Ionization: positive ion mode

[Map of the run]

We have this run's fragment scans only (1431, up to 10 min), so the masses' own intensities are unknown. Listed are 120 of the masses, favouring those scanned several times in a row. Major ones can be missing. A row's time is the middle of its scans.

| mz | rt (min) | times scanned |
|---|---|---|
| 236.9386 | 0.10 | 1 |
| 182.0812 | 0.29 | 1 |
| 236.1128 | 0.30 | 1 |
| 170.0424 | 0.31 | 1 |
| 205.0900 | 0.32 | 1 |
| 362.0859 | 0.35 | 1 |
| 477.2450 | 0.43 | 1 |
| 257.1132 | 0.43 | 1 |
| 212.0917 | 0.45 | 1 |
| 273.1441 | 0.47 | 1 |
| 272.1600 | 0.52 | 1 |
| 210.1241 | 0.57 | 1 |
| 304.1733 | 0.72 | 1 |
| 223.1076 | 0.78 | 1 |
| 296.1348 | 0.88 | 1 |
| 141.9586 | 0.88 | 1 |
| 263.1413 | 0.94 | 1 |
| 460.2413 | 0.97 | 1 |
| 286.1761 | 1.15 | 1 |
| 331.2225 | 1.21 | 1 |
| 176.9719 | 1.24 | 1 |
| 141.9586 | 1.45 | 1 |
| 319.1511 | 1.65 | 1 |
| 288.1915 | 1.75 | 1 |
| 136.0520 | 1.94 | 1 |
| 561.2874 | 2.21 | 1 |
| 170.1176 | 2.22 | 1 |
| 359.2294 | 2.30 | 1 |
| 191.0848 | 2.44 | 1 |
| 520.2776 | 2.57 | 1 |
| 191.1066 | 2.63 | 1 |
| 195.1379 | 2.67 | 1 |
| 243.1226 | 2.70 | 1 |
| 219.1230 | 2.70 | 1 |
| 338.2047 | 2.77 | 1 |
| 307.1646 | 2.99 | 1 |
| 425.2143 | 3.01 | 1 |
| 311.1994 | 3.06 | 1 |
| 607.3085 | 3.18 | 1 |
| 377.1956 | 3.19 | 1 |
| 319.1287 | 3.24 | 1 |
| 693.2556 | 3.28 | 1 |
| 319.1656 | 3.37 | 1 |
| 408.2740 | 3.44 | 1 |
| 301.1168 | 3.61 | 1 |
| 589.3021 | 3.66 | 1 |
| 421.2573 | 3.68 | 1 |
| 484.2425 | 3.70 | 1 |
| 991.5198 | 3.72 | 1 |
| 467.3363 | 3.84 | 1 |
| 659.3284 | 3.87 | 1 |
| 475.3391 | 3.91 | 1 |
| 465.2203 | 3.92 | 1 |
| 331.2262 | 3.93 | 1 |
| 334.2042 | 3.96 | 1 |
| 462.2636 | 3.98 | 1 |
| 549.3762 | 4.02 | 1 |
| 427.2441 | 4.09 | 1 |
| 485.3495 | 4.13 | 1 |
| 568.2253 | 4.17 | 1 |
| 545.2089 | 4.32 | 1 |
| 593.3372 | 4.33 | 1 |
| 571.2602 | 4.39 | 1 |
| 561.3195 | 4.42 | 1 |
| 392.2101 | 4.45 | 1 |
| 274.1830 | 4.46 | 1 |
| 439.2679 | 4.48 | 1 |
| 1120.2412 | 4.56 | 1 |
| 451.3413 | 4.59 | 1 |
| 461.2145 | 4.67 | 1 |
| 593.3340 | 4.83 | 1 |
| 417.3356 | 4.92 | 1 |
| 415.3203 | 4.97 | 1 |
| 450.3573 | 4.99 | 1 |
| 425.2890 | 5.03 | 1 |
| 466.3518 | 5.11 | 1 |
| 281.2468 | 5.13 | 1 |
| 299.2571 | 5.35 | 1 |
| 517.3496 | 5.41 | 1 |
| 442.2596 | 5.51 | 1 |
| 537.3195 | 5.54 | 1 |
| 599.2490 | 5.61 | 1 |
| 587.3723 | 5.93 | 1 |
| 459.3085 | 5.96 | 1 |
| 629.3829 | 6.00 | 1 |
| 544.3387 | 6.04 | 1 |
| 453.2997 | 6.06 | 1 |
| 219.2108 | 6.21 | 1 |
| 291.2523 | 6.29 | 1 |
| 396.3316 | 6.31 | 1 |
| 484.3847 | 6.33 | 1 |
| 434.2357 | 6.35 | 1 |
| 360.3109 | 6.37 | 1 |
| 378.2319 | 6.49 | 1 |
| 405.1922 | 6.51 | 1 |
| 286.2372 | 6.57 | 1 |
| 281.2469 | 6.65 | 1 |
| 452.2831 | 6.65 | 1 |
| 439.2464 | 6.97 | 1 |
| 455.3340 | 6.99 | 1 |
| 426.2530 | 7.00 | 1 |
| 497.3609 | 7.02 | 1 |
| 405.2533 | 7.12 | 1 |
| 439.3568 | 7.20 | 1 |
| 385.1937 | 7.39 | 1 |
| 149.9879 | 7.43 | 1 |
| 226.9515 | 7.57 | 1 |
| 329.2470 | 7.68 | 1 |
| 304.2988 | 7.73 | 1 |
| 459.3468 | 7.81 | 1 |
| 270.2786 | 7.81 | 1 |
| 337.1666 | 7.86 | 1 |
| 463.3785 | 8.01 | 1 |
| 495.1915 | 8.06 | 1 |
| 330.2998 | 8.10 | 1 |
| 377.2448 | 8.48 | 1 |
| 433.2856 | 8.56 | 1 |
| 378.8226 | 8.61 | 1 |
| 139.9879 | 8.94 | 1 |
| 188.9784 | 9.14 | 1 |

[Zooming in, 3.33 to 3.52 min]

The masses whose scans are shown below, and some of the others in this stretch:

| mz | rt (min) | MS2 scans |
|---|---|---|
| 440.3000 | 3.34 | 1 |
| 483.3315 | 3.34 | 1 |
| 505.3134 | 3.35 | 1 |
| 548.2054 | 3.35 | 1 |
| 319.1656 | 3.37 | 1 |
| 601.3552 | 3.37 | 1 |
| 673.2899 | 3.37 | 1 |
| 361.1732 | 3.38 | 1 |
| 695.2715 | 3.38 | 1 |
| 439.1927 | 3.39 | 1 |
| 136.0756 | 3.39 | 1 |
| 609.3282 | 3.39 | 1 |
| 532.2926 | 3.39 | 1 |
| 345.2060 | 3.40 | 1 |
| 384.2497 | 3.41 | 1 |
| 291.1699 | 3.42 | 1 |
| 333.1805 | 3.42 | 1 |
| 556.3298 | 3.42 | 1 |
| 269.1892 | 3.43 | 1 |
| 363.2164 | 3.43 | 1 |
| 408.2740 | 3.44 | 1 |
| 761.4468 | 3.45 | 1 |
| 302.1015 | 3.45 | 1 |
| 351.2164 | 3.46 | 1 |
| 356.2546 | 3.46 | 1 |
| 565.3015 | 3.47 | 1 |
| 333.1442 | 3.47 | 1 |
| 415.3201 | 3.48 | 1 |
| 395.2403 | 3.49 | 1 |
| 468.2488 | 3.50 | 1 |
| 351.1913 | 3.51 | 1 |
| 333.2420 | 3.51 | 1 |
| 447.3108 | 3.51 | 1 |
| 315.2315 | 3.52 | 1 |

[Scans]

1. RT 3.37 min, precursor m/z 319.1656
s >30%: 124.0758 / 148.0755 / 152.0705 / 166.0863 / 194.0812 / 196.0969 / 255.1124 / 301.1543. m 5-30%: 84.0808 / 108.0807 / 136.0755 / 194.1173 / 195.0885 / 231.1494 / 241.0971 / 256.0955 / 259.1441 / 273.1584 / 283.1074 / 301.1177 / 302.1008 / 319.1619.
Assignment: Neutral losses: H2O to 301.1543, C2H4O2 to 259.1441. Peaks explained: 196.0969 C10H14NO3+, 194.0812 C10H12NO3+, 166.0863 C9H12NO2+. Likely formula C17H22N2O4 ([M+H]+, ion C17H23N2O4+).
Candidates for C17H22N2O4 [M+H]+, with the chance of each: CCc1c(Cc2[nH]c(C(=O)O)c(C)c2CC)[nH]c(C(=O)O)c1C 0.20; something else 0.80

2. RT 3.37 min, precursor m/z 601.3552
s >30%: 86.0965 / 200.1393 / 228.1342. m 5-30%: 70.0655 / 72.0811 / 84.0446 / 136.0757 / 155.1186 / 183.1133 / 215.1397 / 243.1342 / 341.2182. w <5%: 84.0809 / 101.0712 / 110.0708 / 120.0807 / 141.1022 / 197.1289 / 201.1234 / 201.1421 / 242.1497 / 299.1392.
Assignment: Fragments: 228.1342 C10H18N3O3+, 215.1397 C10H19N2O3+, 200.1393 C9H18N3O2+, 86.0965 C5H12N+, 72.0811 C4H10N+, 70.0655 C4H8N+. [M+H]+ of C27H48N6O9; a weak lead is CCC(C)C(NC(=O)C(NC(=O)C(CC(C)C)NC(=O)C(CC(N)=O)NC(=O)C(N)CCC(=O)O)C(C)CC)C(=O)O or something close to it.

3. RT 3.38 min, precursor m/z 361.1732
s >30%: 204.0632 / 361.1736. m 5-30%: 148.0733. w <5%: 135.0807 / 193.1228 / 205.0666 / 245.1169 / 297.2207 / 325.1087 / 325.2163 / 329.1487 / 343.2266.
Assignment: Best ion formula, uncertain: C17H26N2NaO5+. Another ion of the same compound would help confirm this.

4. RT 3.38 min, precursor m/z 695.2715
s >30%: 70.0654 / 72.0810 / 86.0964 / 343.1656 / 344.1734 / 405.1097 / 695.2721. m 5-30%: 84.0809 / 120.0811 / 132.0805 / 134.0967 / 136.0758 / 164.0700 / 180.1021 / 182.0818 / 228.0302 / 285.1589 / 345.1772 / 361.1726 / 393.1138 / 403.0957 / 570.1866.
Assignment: Low-mass fragments fit 134.0967 C9H12N+, 120.0811 C8H10N+, 86.0964 C5H12N+, 72.0810 C4H10N+, 70.0654 C4H8N+. Possible markers: 120.0811 (phenylalanine immonium), 86.0964 (leucine or isoleucine immonium), 70.0654 (proline immonium). Tentative formulas, best first: C25H47N2O20+ 0.13. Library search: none.

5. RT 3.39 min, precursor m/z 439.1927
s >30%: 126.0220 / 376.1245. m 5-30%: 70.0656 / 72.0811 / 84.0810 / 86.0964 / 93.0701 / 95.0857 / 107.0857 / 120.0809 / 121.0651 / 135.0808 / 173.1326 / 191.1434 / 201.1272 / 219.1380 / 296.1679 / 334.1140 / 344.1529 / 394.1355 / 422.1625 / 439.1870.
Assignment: Neutral losses: C2H7N to 394.1355. Low-mass fragments fit 173.1326 C13H17+, 135.0808 C9H11O+, 120.0809 C8H10N+, 107.0857 C8H11+, 86.0964 C5H12N+. Possible markers: 120.0809 (phenylalanine immonium), 86.0964 (leucine or isoleucine immonium). Tentative formulas, best first: C21H32ClN4O2S+ 0.09. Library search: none.

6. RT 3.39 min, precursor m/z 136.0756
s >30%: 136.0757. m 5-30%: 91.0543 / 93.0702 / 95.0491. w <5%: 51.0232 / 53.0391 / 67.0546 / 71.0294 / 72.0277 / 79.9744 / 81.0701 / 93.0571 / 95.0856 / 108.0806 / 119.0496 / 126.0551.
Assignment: Fragment formulas: 93.0702 C7H9+, 91.0543 C7H7+. Composition C8H10NO+; not identified further.

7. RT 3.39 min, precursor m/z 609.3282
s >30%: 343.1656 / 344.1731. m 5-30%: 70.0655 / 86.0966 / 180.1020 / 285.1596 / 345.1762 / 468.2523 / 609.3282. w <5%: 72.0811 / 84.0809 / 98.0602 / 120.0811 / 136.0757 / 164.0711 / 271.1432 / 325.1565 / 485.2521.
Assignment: Peaks explained: 468.2523 C31H34NO3+, 343.1656 C19H23N2O4+, 86.0966 C5H12N+, 70.0655 C4H8N+. Best ion formula, uncertain: C33H45N4O7+.

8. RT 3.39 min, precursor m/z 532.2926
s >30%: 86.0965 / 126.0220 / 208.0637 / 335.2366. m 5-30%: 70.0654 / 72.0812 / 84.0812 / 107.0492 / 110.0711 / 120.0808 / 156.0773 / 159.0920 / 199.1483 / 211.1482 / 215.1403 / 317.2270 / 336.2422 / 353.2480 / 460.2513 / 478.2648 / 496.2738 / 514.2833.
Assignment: Fragment formulas: 353.2480 C24H33O2+, 335.2366 C24H31O+, 208.0637 C7H14NO4S+, 126.0220 C2H8NO3S+, 86.0965 C5H12N+, 70.0654 C4H8N+. Likely formula C26H45NO8S ([M+H]+, ion C26H46NO8S+). Likely class: Steroids and steroid derivatives.
Candidates for C26H45NO8S [M+H]+, with the chance of each: CC(CCC(=O)NCCS(=O)(=O)O)C1CCC2(O)C3C(O)CC4CC(O)CC(O)C4(C)C3CCC12C 0.04; CC(CCC(=O)NCCS(=O)(=O)O)C1CCC2C3C(O)C(O)C4CC(O)CCC4(C)C3CC(O)C12C (in silico) 0.03; CC(CCC(=O)NCCS(=O)(=O)O)C1C(O)CC2C3C(O)C(O)C4CC(O)CCC4(C)C3CCC21C (in silico) 0.03; something else 0.90

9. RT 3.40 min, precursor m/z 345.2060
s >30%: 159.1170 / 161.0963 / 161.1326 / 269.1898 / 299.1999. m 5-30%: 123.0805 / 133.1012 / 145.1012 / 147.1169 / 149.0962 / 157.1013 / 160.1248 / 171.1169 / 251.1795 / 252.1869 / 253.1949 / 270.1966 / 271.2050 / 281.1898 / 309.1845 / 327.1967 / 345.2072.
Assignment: Assigned product ions: 299.1999 C20H27O2+, 281.1898 C20H25O+, 269.1898 C19H25O+, 161.1326 C12H17+, 161.0963 C11H13O+, 159.1170 C12H15+. Composition C21H29O4+; not identified further. Likely class: Steroids and steroid derivatives.

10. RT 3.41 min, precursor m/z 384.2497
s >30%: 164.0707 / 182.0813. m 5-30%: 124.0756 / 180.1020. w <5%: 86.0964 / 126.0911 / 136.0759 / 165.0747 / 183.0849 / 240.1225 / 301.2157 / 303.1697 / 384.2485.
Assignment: Best ion formula, uncertain: C19H34N3O5+. This scan alone may not settle the call.

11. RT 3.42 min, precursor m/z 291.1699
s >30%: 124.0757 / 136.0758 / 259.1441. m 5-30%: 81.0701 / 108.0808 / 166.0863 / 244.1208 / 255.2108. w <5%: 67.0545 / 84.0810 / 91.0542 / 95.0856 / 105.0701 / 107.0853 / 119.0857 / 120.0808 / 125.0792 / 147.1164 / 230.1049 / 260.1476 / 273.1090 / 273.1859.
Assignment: Neutral losses: CH4O to 259.1441. Fragments: 259.1441 C15H19N2O2+, 124.0757 C7H10NO+. Likely formula C16H22N2O3 ([M+H]+, ion C16H23N2O3+).

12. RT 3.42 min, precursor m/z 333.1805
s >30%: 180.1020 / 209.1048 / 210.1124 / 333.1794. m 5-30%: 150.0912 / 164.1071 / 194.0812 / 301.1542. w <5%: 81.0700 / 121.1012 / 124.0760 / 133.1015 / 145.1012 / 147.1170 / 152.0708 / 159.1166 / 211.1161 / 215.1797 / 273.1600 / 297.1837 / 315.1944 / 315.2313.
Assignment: Neutral losses: CH4O to 301.1542. Fragment formulas: 301.1542 C17H21N2O3+, 210.1124 C11H16NO3+, 194.0812 C10H12NO3+, 180.1020 C10H14NO2+, 164.1071 C10H14NO+, 150.0912 C9H12NO+. Best ion formula, uncertain: C18H25N2O4+.

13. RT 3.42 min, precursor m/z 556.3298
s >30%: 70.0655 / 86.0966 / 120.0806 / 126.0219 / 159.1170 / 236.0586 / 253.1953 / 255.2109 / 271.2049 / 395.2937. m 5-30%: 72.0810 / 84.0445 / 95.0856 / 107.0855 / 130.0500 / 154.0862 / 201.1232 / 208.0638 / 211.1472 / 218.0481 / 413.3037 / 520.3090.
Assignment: Neutral losses: 2 H2O to 520.3090. Assigned ions: 255.2109 C19H27+, 236.0586 C8H14NO5S+, 86.0966 C5H12N+. Likely formula C29H49NO7S ([M+H]+, ion C29H50NO7S+). Likely class: Steroids and steroid derivatives.

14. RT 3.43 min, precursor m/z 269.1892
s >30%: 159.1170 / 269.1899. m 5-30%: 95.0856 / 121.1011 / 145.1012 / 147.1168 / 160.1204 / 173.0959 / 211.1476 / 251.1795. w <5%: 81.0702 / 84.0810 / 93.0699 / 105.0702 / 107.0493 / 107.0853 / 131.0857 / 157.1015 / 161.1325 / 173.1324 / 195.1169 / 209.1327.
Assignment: Composition C19H25O+; not identified further. Likely class: Steroids and steroid derivatives.

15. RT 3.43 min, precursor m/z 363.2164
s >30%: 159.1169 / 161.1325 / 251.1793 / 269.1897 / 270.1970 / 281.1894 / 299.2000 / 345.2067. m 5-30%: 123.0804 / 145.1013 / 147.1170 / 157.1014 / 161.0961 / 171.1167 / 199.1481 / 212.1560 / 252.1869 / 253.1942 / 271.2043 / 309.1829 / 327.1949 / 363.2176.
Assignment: Fragment formulas: 345.2067 C21H29O4+, 299.2000 C20H27O2+, 269.1897 C19H25O+, 251.1793 C19H23+, 161.1325 C12H17+, 159.1169 C12H15+. Composition C21H31O5+; not identified further. Likely class: Steroids and steroid derivatives.

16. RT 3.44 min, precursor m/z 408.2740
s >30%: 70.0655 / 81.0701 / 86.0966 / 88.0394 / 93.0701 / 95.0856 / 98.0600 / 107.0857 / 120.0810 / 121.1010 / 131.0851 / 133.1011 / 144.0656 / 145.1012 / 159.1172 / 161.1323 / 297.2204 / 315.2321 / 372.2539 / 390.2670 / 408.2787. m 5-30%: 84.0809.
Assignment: Neutral losses: 2 H2O to 372.2539. Low-mass fragments fit 144.0656 C6H10NO3+, 107.0857 C8H11+, 88.0394 C3H6NO2+, 86.0966 C5H12N+, 70.0655 C4H8N+. Possible markers: 86.0966 (leucine or isoleucine immonium), 70.0655 (proline immonium). Formula: undetermined. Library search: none.

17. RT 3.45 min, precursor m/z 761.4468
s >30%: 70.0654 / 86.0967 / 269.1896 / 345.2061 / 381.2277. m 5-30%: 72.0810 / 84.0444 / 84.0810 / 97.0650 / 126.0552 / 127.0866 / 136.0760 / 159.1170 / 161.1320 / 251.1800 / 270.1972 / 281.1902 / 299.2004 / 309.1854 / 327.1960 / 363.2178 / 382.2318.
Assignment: The ion at 381.2277 would be the monomer if this is a proton-bound dimer. Low-mass fragments fit 161.1320 C12H17+, 126.0552 C6H8NO2+, 86.0967 C5H12N+, 72.0810 C4H10N+, 70.0654 C4H8N+. Possible markers: 86.0967 (leucine or isoleucine immonium), 70.0654 (proline immonium). Formula: undetermined. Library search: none.

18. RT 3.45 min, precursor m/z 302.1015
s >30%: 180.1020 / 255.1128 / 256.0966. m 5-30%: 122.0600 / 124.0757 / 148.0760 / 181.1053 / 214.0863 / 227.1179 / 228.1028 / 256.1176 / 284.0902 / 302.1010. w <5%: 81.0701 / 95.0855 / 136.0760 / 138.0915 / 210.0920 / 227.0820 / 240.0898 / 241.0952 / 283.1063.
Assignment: Neutral losses: CH2O2 to 256.0966. Best ion formula, uncertain: C16H16NO5+. This scan alone may not settle the call.

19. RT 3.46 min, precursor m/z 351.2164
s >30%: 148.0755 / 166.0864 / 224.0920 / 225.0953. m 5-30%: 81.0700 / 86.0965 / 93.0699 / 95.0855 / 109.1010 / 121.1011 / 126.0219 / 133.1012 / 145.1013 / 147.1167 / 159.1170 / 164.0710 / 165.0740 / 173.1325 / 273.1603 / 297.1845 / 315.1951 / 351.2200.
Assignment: Neutral losses: 2 H2O to 315.1951, 3 H2O to 297.1845. Low-mass fragments fit 173.1325 C13H17+, 133.1012 C10H13+, 109.1010 C8H13+, 95.0855 C7H11+, 81.0700 C6H9+. Formula: undetermined. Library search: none.

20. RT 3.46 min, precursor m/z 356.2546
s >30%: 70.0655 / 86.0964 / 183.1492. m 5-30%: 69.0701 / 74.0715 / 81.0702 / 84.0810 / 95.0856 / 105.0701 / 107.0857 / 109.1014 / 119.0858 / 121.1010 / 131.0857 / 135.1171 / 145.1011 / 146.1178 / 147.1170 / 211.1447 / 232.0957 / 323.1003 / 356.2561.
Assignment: Fragment formulas: 211.1447 C11H19N2O2+, 183.1492 C10H19N2O+, 86.0964 C5H12N+, 70.0655 C4H8N+. Likely formula C18H33N3O4 ([M+H]+, ion C18H34N3O4+).

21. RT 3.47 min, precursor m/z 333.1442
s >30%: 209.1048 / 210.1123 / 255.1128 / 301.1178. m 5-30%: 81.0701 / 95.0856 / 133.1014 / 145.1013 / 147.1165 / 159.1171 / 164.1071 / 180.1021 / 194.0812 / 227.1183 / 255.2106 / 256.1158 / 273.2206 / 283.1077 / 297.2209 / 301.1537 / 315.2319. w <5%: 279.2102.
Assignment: Fragment formulas: 301.1178 C16H17N2O4+, 255.1128 C15H15N2O2+, 210.1123 C11H16NO3+. Likely formula C17H20N2O5 ([M+H]+, ion C17H21N2O5+).

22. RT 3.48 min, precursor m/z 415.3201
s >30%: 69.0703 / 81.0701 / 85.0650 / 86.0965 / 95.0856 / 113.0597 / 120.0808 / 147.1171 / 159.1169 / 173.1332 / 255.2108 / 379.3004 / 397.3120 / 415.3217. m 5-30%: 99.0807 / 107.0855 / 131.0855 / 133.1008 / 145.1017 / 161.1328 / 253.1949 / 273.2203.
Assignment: Neutral losses: 2 H2O to 379.3004. Low-mass fragments fit 159.1169 C12H15+, 95.0856 C7H11+, 86.0965 C5H12N+, 85.0650 C5H9O+, 81.0701 C6H9+. Possible markers: 86.0965 (leucine or isoleucine immonium). Formula: undetermined. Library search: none.

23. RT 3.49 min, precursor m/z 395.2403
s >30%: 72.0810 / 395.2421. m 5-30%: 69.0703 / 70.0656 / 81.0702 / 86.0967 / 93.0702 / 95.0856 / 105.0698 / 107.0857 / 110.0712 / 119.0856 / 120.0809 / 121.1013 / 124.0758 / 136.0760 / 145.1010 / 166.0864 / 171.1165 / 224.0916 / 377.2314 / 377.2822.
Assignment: Neutral losses: H2O to 377.2314. Tentative formulas, best first: C18H31N6O4+ 0.78. Top candidate: [M+H]+ of C18H30N6O4. Assuming C18H31N6O4+: assigned ions: 377.2314 C18H29N6O3+, 224.0916 C11H14NO4+, 86.0967 C5H12N+, 72.0810 C4H10N+. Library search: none.

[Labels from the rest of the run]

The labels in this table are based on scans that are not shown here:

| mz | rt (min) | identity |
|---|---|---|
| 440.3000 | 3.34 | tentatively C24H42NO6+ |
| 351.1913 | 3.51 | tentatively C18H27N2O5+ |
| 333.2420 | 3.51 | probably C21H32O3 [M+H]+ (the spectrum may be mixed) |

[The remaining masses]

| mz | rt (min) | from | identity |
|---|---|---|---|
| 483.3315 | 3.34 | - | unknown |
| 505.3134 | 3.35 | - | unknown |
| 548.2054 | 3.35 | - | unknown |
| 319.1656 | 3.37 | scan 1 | probably C17H22N2O4 [M+H]+ |
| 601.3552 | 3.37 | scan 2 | tentatively CCC(C)C(NC(=O)C(NC(=O)C(CC(C)C)NC(=O)C(CC(N)=O)NC(=O)C(N)CCC(=O)O)C(C)CC)C(=O)O or an isomer, C27H48N6O9 [M+H]+ |
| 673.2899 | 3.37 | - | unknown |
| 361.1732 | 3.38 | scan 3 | tentatively C17H26N2NaO5+ |
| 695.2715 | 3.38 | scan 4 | unknown |
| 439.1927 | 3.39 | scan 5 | unknown |
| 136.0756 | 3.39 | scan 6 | C8H10NO+ |
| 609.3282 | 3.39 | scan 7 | tentatively C33H45N4O7+ |
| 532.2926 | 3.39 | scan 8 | probably C26H45NO8S [M+H]+ |
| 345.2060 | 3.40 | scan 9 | C21H29O4+ |
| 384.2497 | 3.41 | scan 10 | tentatively C19H34N3O5+ |
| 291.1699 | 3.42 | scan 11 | probably C16H22N2O3 [M+H]+ |
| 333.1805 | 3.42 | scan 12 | tentatively C18H25N2O4+ |
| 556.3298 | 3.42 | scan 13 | probably C29H49NO7S [M+H]+ |
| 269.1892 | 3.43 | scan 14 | C19H25O+ |
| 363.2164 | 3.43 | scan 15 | C21H31O5+ |
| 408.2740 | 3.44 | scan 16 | unknown |
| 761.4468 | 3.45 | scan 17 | unknown |
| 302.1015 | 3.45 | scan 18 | tentatively C16H16NO5+ |
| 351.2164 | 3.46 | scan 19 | unknown |
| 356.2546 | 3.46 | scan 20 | probably C18H33N3O4 [M+H]+ |
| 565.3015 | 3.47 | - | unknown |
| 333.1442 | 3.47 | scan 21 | probably C17H20N2O5 [M+H]+ |
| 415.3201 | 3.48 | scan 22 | unknown |
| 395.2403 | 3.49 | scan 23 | unknown |
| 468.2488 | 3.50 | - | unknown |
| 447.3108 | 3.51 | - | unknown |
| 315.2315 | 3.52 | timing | probably [M+H-H2O]+ of the molecule that gives 333.2420 (C21H32O3) |

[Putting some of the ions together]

- At 3.51 min, 2 masses probably come from one molecule, C21H32O3: 333.2420 [M+H]+ and 315.2315 [M+H-H2O]+.